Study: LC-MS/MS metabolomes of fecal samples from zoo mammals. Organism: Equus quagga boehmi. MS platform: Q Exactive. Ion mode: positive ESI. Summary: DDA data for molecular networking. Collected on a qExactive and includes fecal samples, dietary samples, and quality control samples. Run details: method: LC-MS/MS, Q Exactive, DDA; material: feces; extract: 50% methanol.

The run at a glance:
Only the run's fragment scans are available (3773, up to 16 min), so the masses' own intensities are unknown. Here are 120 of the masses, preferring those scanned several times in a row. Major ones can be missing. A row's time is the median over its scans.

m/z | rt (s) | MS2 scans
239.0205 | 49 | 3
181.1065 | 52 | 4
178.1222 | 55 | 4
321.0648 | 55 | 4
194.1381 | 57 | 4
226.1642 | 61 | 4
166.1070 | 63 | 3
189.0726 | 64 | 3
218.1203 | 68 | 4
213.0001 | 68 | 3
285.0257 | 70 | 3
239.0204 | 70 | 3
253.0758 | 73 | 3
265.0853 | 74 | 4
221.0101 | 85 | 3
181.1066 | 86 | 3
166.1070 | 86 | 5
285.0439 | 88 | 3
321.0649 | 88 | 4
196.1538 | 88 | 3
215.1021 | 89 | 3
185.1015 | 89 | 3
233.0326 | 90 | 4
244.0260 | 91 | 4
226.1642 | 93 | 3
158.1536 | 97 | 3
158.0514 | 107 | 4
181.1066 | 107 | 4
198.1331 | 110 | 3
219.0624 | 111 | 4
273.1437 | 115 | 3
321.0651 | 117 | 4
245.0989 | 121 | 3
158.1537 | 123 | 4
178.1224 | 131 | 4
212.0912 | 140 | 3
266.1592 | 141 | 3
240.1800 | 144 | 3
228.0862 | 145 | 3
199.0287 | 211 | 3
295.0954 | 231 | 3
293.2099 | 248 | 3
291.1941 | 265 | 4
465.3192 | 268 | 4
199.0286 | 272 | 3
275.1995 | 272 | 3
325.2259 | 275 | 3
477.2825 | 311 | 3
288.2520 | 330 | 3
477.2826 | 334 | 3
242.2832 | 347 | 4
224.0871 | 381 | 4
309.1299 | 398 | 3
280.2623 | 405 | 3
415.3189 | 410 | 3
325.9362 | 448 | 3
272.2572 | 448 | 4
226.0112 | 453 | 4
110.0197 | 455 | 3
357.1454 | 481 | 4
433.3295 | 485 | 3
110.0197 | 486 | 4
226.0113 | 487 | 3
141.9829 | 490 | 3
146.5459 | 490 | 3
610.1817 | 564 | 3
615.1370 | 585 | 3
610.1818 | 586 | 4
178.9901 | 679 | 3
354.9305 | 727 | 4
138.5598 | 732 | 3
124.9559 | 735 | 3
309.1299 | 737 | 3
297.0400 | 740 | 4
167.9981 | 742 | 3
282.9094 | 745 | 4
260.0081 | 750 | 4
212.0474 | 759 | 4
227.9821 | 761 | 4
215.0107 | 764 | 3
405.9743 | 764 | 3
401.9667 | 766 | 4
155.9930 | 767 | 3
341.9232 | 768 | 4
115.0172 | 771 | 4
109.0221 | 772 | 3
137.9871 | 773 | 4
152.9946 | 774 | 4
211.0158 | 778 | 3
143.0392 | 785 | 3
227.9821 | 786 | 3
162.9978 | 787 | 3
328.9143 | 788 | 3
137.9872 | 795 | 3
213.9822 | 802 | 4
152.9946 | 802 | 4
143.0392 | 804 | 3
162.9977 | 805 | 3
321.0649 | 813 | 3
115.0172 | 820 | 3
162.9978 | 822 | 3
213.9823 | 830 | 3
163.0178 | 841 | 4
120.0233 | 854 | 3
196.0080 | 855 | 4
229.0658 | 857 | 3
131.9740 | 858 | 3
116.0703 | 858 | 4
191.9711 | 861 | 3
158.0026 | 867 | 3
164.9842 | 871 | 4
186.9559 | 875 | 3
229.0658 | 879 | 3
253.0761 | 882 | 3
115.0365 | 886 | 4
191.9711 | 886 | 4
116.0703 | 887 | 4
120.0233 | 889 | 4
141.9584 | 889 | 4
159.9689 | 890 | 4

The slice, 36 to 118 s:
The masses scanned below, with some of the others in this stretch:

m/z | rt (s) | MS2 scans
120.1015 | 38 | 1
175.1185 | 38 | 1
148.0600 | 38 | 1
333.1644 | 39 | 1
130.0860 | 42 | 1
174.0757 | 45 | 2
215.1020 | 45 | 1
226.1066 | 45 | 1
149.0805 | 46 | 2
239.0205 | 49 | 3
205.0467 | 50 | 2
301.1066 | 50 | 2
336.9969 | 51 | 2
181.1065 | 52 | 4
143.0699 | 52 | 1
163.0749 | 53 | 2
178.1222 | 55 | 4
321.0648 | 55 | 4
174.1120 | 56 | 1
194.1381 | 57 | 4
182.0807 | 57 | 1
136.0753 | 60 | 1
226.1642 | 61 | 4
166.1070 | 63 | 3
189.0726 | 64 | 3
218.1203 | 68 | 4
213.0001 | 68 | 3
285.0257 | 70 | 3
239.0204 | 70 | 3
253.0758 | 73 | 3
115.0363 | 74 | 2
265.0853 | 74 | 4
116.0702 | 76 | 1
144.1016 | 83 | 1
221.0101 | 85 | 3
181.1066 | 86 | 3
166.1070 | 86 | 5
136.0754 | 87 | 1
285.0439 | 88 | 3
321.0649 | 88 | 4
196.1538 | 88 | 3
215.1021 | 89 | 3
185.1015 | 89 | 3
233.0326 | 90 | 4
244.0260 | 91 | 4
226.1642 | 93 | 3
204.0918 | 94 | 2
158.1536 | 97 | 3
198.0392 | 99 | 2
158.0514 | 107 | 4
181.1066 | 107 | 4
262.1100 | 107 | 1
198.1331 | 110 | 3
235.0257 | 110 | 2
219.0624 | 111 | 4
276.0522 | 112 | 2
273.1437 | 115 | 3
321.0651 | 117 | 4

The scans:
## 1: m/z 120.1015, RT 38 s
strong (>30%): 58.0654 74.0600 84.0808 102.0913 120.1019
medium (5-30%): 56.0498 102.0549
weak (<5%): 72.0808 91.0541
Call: Composition C5H14NO2+; not identified further.
Peak assignments: m/z 120.1019 C5H14NO2+ precursor; m/z 102.0913 C5H12NO+ (H2O lost); m/z 84.0808 C5H10N+ (2 H2O lost); m/z 74.0600 C3H8NO+ (C2H6O lost); m/z 72.0808 C4H10N+ (CH4O2 lost); m/z 58.0654 C3H8N+ (C2H6O2 lost); m/z 56.0498 C3H6N+

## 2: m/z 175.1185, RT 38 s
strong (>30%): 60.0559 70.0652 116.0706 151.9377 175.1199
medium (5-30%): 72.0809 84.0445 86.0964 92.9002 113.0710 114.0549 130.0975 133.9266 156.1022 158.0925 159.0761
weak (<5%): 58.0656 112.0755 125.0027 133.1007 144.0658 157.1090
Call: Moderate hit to Arginine, N=C(N)NCCCC(N)C(=O)O; C6H14N4O2 as [M+H]+. The formula is firmer than the structure. (Organic acids and derivatives / Carboxylic acids and derivatives).
Peak assignments: m/z 175.1199 C6H15N4O2+ precursor; m/z 158.0925 C6H12N3O2+ (NH3 lost); m/z 157.1090 C6H13N4O+ (H2O lost); m/z 130.0975 C5H12N3O+ (CH3NO lost); m/z 116.0706 C5H10NO2+ (CH5N3 lost); m/z 113.0710 C5H9N2O+ (CH6N2O lost); m/z 72.0809 C4H10N+; m/z 70.0652 C4H8N+

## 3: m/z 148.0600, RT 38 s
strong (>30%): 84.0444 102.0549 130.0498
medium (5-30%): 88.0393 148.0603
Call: C5H9NO4, seen as [M+H]+. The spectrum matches glutamic acid, NC(CCC(=O)O)C(=O)O (MSI level 2). (Organic acids and derivatives / Carboxylic acids and derivatives).
Peak assignments: m/z 148.0603 C5H10NO4+ precursor; m/z 130.0498 C5H8NO3+ (H2O lost); m/z 102.0549 C4H8NO2+ (CH2O2 lost); m/z 84.0444 C4H6NO+ (CH2O2 + H2O lost)

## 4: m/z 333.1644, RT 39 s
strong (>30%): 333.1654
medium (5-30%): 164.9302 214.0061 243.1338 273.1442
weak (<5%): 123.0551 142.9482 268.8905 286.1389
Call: Tentative composition C14H25N2O7+.
Peak assignments: m/z 333.1654 C14H25N2O7+ precursor; m/z 273.1442 C12H21N2O5+ (C2H4O2 lost); m/z 243.1338 C11H19N2O4+ (C3H6O3 lost); m/z 123.0551 C6H7N2O+

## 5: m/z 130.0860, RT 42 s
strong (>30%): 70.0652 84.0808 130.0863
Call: Composition C6H12NO2+; not identified further. May be an in-source fragment.
Peak assignments: m/z 130.0863 C6H12NO2+ precursor; m/z 84.0808 C5H10N+ (CH2O2 lost); m/z 70.0652 C4H8N+ (C2H4O2 lost)

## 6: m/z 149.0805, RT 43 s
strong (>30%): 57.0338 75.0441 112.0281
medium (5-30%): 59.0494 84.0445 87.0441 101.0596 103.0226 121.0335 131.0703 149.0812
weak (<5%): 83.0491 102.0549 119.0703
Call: Composition C6H13O4+; not identified further.
Peak assignments: m/z 149.0812 C6H13O4+ precursor; m/z 131.0703 C6H11O3+ (H2O lost); m/z 119.0703 C5H11O3+ (CH2O lost); m/z 101.0596 C5H9O2+ (CH4O2 lost); m/z 87.0441 C4H7O2+ (C2H6O2 lost); m/z 83.0491 C5H7O+; m/z 75.0441 C3H7O2+ (C3H6O2 lost); m/z 59.0494 C3H7O+ (C3H6O3 lost); m/z 57.0338 C3H5O+ (C3H8O3 lost)

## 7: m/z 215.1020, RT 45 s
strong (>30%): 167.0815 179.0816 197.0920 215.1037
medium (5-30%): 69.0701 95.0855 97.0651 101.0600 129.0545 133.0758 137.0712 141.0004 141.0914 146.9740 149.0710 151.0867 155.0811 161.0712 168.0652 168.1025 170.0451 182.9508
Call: Ion C9H15N2O4+, likely [M+H]+ of C9H14N2O4; structure open.
Peak assignments: m/z 215.1037 C9H15N2O4+ precursor; m/z 197.0920 C9H13N2O3+ (H2O lost); m/z 179.0816 C9H11N2O2+ (2 H2O lost); m/z 170.0451 C7H8NO4+ (C2H7N lost); m/z 168.0652 C8H10NO3+ (CH5NO lost); m/z 167.0815 C8H11N2O2+ (CH4O2 lost); m/z 161.0712 C9H9N2O+ (3 H2O lost); m/z 155.0811 C7H11N2O2+ (C2H4O2 lost); m/z 151.0867 C8H11N2O+ (CH2O2 + H2O lost); m/z 149.0710 C8H9N2O+; m/z 141.0914 C8H13O2+ (CH2N2O2 lost); m/z 137.0712 C7H9N2O+ (C2H6O3 lost); m/z 133.0758 C8H9N2+; m/z 129.0545 C6H9O3+ (C3H6N2O lost); m/z 101.0600 C5H9O2+; m/z 97.0651 C6H9O+; m/z 95.0855 C7H11+; m/z 69.0701 C5H9+

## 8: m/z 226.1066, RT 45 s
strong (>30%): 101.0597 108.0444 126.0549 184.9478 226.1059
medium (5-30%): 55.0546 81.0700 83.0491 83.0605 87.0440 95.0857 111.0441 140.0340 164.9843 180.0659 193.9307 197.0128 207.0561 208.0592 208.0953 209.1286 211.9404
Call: Composition C11H16NO4+; not identified further.
Peak assignments: m/z 226.1059 C11H16NO4+ precursor; m/z 180.0659 C9H10NO3+ (C2H6O lost); m/z 140.0340 C6H6NO3+ (C5H10O lost); m/z 126.0549 C6H8NO2+; m/z 111.0441 C6H7O2+; m/z 108.0444 C6H6NO+; m/z 101.0597 C5H9O2+; m/z 95.0857 C7H11+; m/z 87.0440 C4H7O2+; m/z 83.0491 C5H7O+; m/z 81.0700 C6H9+; m/z 55.0546 C4H7+
Structure candidates for C11H15NO4 [M+H]+, most likely first: 0.09 5-(3-hydroxy-2-methyl-4-oxo-1-pyridinyl)pentanoic acid, Cc1c(O)c(=O)ccn1CCCCC(=O)O; 0.05 O=C(O)C1=CN(C2CCC(CO)O2)C=CC1; 0.86 something else

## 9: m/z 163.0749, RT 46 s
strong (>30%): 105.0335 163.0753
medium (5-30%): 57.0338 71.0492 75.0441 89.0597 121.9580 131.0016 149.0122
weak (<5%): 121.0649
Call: Composition C10H11O2+; not identified further.
Peak assignments: m/z 163.0753 C10H11O2+ precursor; m/z 121.0649 C8H9O+ (C2H2O lost); m/z 105.0335 C7H5O+ (C3H6O lost); m/z 75.0441 C3H7O2+ (C7H4 lost); m/z 71.0492 C4H7O+ (C6H4O lost); m/z 57.0338 C3H5O+
Structure candidates for C10H10O2 [M+H]+, most likely first: 0.35 Benzoylacetone, CC(=O)CC(=O)c1ccccc1; 0.15 Allyl benzoate, C=CCOC(=O)c1ccccc1; 0.50 something else

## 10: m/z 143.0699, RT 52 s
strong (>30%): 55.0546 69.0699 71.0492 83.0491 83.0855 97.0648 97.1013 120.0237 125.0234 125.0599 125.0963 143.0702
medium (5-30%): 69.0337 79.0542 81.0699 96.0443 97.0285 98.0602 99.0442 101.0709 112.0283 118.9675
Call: Composition C7H11O3+; not identified further.
Peak assignments: m/z 143.0702 C7H11O3+ precursor; m/z 125.0599 C7H9O2+ (H2O lost); m/z 99.0442 C5H7O2+ (C2H4O lost); m/z 97.0648 C6H9O+ (CH2O2 lost); m/z 97.0285 C5H5O2+ (C2H6O lost); m/z 83.0491 C5H7O+ (C2H4O2 lost); m/z 81.0699 C6H9+ (CH2O3 lost); m/z 79.0542 C6H7+ (CH2O2 + H2O lost); m/z 71.0492 C4H7O+ (C3H4O2 lost); m/z 69.0699 C5H9+ (C2H2O3 lost); m/z 69.0337 C4H5O+ (C3H6O2 lost); m/z 55.0546 C4H7+ (C3H4O3 lost)

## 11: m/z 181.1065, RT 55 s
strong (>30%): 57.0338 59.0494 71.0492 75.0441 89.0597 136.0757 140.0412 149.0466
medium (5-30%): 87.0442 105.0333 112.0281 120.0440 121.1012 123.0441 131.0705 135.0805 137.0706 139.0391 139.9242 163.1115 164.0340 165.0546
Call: Ion C7H17O5+, likely [M+H]+ of C7H16O5; structure open.
Peak assignments: m/z 131.0705 C6H11O3+; m/z 89.0597 C4H9O2+ (C3H8O3 lost); m/z 87.0442 C4H7O2+; m/z 75.0441 C3H7O2+; m/z 71.0492 C4H7O+; m/z 59.0494 C3H7O+; m/z 57.0338 C3H5O+
Structure candidates for C7H16O5 [M+H]+, most likely first: 0.11 3-(2-hydroxy-3-methoxypropoxy)propane-1,2-diol, COCC(O)COCC(O)CO; 0.08 3-[(2S)-3-hydroxy-2-methoxypropoxy]propane-1,2-diol, COC(CO)COCC(O)CO; 0.03 COCC(CO)OC(CO)CO (in silico); 0.78 something else

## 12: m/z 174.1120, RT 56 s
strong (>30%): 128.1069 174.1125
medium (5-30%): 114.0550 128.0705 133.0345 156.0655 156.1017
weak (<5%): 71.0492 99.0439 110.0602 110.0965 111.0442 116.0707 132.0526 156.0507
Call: Ion C8H16NO3+, likely [M+H]+ of C8H15NO3; structure open. Class: Carboxylic acids and derivatives.
Peak assignments: m/z 174.1125 C8H16NO3+ precursor; m/z 156.1017 C8H14NO2+ (H2O lost); m/z 128.1069 C7H14NO+ (CH2O2 lost); m/z 128.0705 C6H10NO2+ (C2H6O lost); m/z 116.0707 C5H10NO2+ (C3H6O lost); m/z 114.0550 C5H8NO2+ (C3H8O lost); m/z 111.0442 C6H7O2+; m/z 110.0965 C7H12N+ (CH2O2 + H2O lost); m/z 110.0602 C6H8NO+; m/z 99.0439 C5H7O2+ (C3H9NO lost); m/z 71.0492 C4H7O+

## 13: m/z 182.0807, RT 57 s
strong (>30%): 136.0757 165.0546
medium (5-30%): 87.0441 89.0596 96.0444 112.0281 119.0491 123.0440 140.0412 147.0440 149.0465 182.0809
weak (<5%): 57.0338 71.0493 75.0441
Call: Tentative: Tyrosine (C9H11NO3, [M+H]+), NC(Cc1ccc(O)cc1)C(=O)O, or a close isomer. Compound class: Organic acids and derivatives / Carboxylic acids and derivatives.
Peak assignments: m/z 182.0809 C9H12NO3+ precursor; m/z 165.0546 C9H9O3+ (NH3 lost); m/z 147.0440 C9H7O2+ (H2O + NH3 lost); m/z 136.0757 C8H10NO+ (CH2O2 lost); m/z 123.0440 C7H7O2+ (C2H5NO lost); m/z 119.0491 C8H7O+ (CH5NO2 lost)

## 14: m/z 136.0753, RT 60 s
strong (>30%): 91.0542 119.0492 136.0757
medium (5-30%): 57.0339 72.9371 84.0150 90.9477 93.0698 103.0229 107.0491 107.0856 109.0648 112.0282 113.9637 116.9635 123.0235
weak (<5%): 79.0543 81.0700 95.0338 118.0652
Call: Composition C8H10NO+; not identified further.
Peak assignments: m/z 136.0757 C8H10NO+ precursor; m/z 119.0492 C8H7O+ (NH3 lost); m/z 118.0652 C8H8N+ (H2O lost); m/z 109.0648 C7H9O+ (HCN lost); m/z 107.0491 C7H7O+ (CH3N lost); m/z 93.0698 C7H9+ (HNCO lost); m/z 91.0542 C7H7+ (CH3NO lost); m/z 81.0700 C6H9+ (C2HNO lost); m/z 79.0543 C6H7+ (C2H3NO lost); m/z 57.0339 C3H5O+ (C5H5N lost)

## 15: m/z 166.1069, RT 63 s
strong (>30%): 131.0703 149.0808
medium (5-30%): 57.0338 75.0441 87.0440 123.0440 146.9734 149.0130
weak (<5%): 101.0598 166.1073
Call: Composition C6H16NO4+; not identified further.
Peak assignments: m/z 166.1073 C6H16NO4+ precursor; m/z 149.0808 C6H13O4+ (NH3 lost); m/z 131.0703 C6H11O3+ (H2O + NH3 lost); m/z 101.0598 C5H9O2+; m/z 87.0440 C4H7O2+; m/z 75.0441 C3H7O2+ (C3H9NO2 lost); m/z 57.0338 C3H5O+

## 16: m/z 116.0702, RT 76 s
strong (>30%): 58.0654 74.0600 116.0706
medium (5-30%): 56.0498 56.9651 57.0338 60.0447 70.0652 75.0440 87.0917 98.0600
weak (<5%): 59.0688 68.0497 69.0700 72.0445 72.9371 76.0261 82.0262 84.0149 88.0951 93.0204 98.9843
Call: Ion C5H10NO2+, likely [M+H]+ of C5H9NO2; structure open.
Peak assignments: m/z 116.0706 C5H10NO2+ precursor; m/z 98.0600 C5H8NO+ (H2O lost); m/z 75.0440 C3H7O2+ (C2H3N lost); m/z 74.0600 C3H8NO+ (C2H2O lost); m/z 72.0445 C3H6NO+ (C2H4O lost); m/z 70.0652 C4H8N+ (CH2O2 lost); m/z 68.0497 C4H6N+ (CH4O2 lost); m/z 60.0447 C2H6NO+ (C3H4O lost); m/z 58.0654 C3H8N+ (C2H2O2 lost); m/z 57.0338 C3H5O+ (C2H5NO lost); m/z 56.0498 C3H6N+ (C2H4O2 lost)

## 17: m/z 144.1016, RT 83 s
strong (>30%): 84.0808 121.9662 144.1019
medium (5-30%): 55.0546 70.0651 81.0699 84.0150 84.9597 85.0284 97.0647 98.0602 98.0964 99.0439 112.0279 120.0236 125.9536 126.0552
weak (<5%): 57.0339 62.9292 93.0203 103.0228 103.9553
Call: Composition C7H14NO2+; not identified further.
Peak assignments: m/z 144.1019 C7H14NO2+ precursor; m/z 99.0439 C5H7O2+ (C2H7N lost); m/z 98.0964 C6H12N+ (CH2O2 lost); m/z 98.0602 C5H8NO+ (C2H6O lost); m/z 97.0647 C6H9O+ (CH5NO lost); m/z 85.0284 C4H5O2+ (C3H9N lost); m/z 84.0808 C5H10N+ (C2H4O2 lost); m/z 81.0699 C6H9+ (CH5NO2 lost); m/z 70.0651 C4H8N+ (C3H6O2 lost); m/z 57.0339 C3H5O+ (C4H9NO lost); m/z 55.0546 C4H7+ (C3H7NO2 lost)

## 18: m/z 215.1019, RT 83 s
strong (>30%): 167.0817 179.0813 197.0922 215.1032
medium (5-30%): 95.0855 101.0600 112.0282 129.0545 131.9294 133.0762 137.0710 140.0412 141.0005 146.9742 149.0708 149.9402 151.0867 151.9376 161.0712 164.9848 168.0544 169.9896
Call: Ion C9H15N2O4+, likely [M+H]+ of C9H14N2O4; structure open.
Peak assignments: m/z 215.1032 C9H15N2O4+ precursor; m/z 197.0922 C9H13N2O3+ (H2O lost); m/z 179.0813 C9H11N2O2+ (2 H2O lost); m/z 167.0817 C8H11N2O2+ (CH4O2 lost); m/z 161.0712 C9H9N2O+ (3 H2O lost); m/z 151.0867 C8H11N2O+ (CH2O2 + H2O lost); m/z 149.0708 C8H9N2O+; m/z 137.0710 C7H9N2O+ (C2H6O3 lost); m/z 133.0762 C8H9N2+; m/z 129.0545 C6H9O3+ (C3H6N2O lost); m/z 101.0600 C5H9O2+; m/z 95.0855 C7H11+

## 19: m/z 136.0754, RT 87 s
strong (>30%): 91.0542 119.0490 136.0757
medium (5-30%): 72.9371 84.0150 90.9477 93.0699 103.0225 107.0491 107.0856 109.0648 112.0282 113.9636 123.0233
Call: Composition C8H10NO+; not identified further.
Peak assignments: m/z 136.0757 C8H10NO+ precursor; m/z 119.0490 C8H7O+ (NH3 lost); m/z 109.0648 C7H9O+ (HCN lost); m/z 107.0491 C7H7O+ (CH3N lost); m/z 93.0699 C7H9+ (HNCO lost); m/z 91.0542 C7H7+ (CH3NO lost)

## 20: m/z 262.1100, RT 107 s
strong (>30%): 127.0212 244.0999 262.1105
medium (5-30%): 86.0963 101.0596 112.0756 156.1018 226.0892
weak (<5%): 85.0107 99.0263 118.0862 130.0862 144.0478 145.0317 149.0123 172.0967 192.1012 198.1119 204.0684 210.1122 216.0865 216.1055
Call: Composition C11H20NO4S+; not identified further.
Peak assignments: m/z 262.1105 C11H20NO4S+ precursor; m/z 244.0999 C11H18NO3S+ (H2O lost); m/z 226.0892 C11H16NO2S+ (2 H2O lost); m/z 216.1055 C10H18NO2S+ (CH2O2 lost); m/z 210.1122 C11H16NO3+; m/z 204.0684 C8H14NO3S+ (C3H6O lost); m/z 198.1119 C10H16NO3+ (CH4OS lost); m/z 192.1012 C11H14NO2+; m/z 172.0967 C8H14NO3+ (C3H6OS lost); m/z 156.1018 C8H14NO2+; m/z 145.0317 C6H9O2S+; m/z 144.0478 C6H10NOS+; m/z 130.0862 C6H12NO2+; m/z 127.0212 C6H7OS+; m/z 118.0862 C5H12NO2+; m/z 112.0756 C6H10NO+; m/z 101.0596 C5H9O2+; m/z 99.0263 C5H7S+; m/z 86.0963 C5H12N+; m/z 85.0107 C4H5S+

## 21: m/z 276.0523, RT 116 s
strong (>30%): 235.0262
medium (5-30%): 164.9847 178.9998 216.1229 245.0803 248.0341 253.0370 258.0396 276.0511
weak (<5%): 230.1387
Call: Reads as metal adduct ion.

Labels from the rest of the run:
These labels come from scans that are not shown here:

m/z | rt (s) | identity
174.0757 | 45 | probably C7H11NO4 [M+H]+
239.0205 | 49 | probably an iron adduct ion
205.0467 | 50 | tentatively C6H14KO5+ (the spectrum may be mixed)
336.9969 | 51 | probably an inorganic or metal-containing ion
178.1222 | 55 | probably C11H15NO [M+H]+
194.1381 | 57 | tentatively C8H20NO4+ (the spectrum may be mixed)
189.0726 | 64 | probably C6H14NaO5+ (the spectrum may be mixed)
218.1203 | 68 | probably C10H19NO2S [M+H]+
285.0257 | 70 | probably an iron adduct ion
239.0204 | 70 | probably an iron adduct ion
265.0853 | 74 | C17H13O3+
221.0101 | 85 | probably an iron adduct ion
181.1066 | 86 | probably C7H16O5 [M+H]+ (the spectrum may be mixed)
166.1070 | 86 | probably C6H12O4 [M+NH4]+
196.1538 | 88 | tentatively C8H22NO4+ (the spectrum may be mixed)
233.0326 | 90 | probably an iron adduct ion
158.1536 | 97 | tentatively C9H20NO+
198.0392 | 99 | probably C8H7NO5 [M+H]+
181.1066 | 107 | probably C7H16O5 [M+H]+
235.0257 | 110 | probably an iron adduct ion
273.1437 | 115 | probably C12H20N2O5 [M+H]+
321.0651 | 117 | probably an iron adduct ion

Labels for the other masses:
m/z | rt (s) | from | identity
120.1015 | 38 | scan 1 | C5H14NO2+
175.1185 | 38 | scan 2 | tentatively Arginine or an isomer, C6H14N4O2 [M+H]+
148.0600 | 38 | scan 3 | putatively glutamic acid, C5H9NO4 [M+H]+
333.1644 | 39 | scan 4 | tentatively C14H25N2O7+
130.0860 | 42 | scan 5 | C6H12NO2+
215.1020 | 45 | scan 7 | probably C9H14N2O4 [M+H]+
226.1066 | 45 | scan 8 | C11H16NO4+
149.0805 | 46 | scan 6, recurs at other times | C6H13O4+ (perhaps background, or a peak's tail)
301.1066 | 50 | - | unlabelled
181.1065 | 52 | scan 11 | probably C7H16O5 [M+H]+
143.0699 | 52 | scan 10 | C7H11O3+
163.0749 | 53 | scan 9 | C10H11O2+
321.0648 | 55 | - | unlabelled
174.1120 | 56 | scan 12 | probably C8H15NO3 [M+H]+
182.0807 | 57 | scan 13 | tentatively Tyrosine or an isomer, C9H11NO3 [M+H]+
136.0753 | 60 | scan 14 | C8H10NO+
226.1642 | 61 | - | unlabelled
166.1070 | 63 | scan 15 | C6H16NO4+
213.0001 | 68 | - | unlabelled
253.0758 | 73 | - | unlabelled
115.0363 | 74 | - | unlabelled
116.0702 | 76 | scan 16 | probably C5H9NO2 [M+H]+
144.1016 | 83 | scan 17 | C7H14NO2+
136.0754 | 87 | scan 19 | C8H10NO+
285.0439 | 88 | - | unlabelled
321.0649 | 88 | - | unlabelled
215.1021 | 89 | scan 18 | probably C9H14N2O4 [M+H]+
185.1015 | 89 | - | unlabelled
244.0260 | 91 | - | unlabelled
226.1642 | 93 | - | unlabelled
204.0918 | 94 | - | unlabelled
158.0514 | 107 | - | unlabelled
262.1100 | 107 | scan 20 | C11H20NO4S+
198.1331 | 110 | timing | probably [M+NH4]+ of the molecule that gives 181.1066 (C7H16O5)
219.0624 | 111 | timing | probably [M+K]+ of the molecule that gives 181.1066 (C7H16O5)
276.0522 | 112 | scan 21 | probably a metal adduct ion

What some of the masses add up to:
- At 107 s, 3 masses probably come from one molecule, C7H16O5: 181.1066 [M+H]+, 198.1331 [M+NH4]+ and 219.0624 [M+K]+.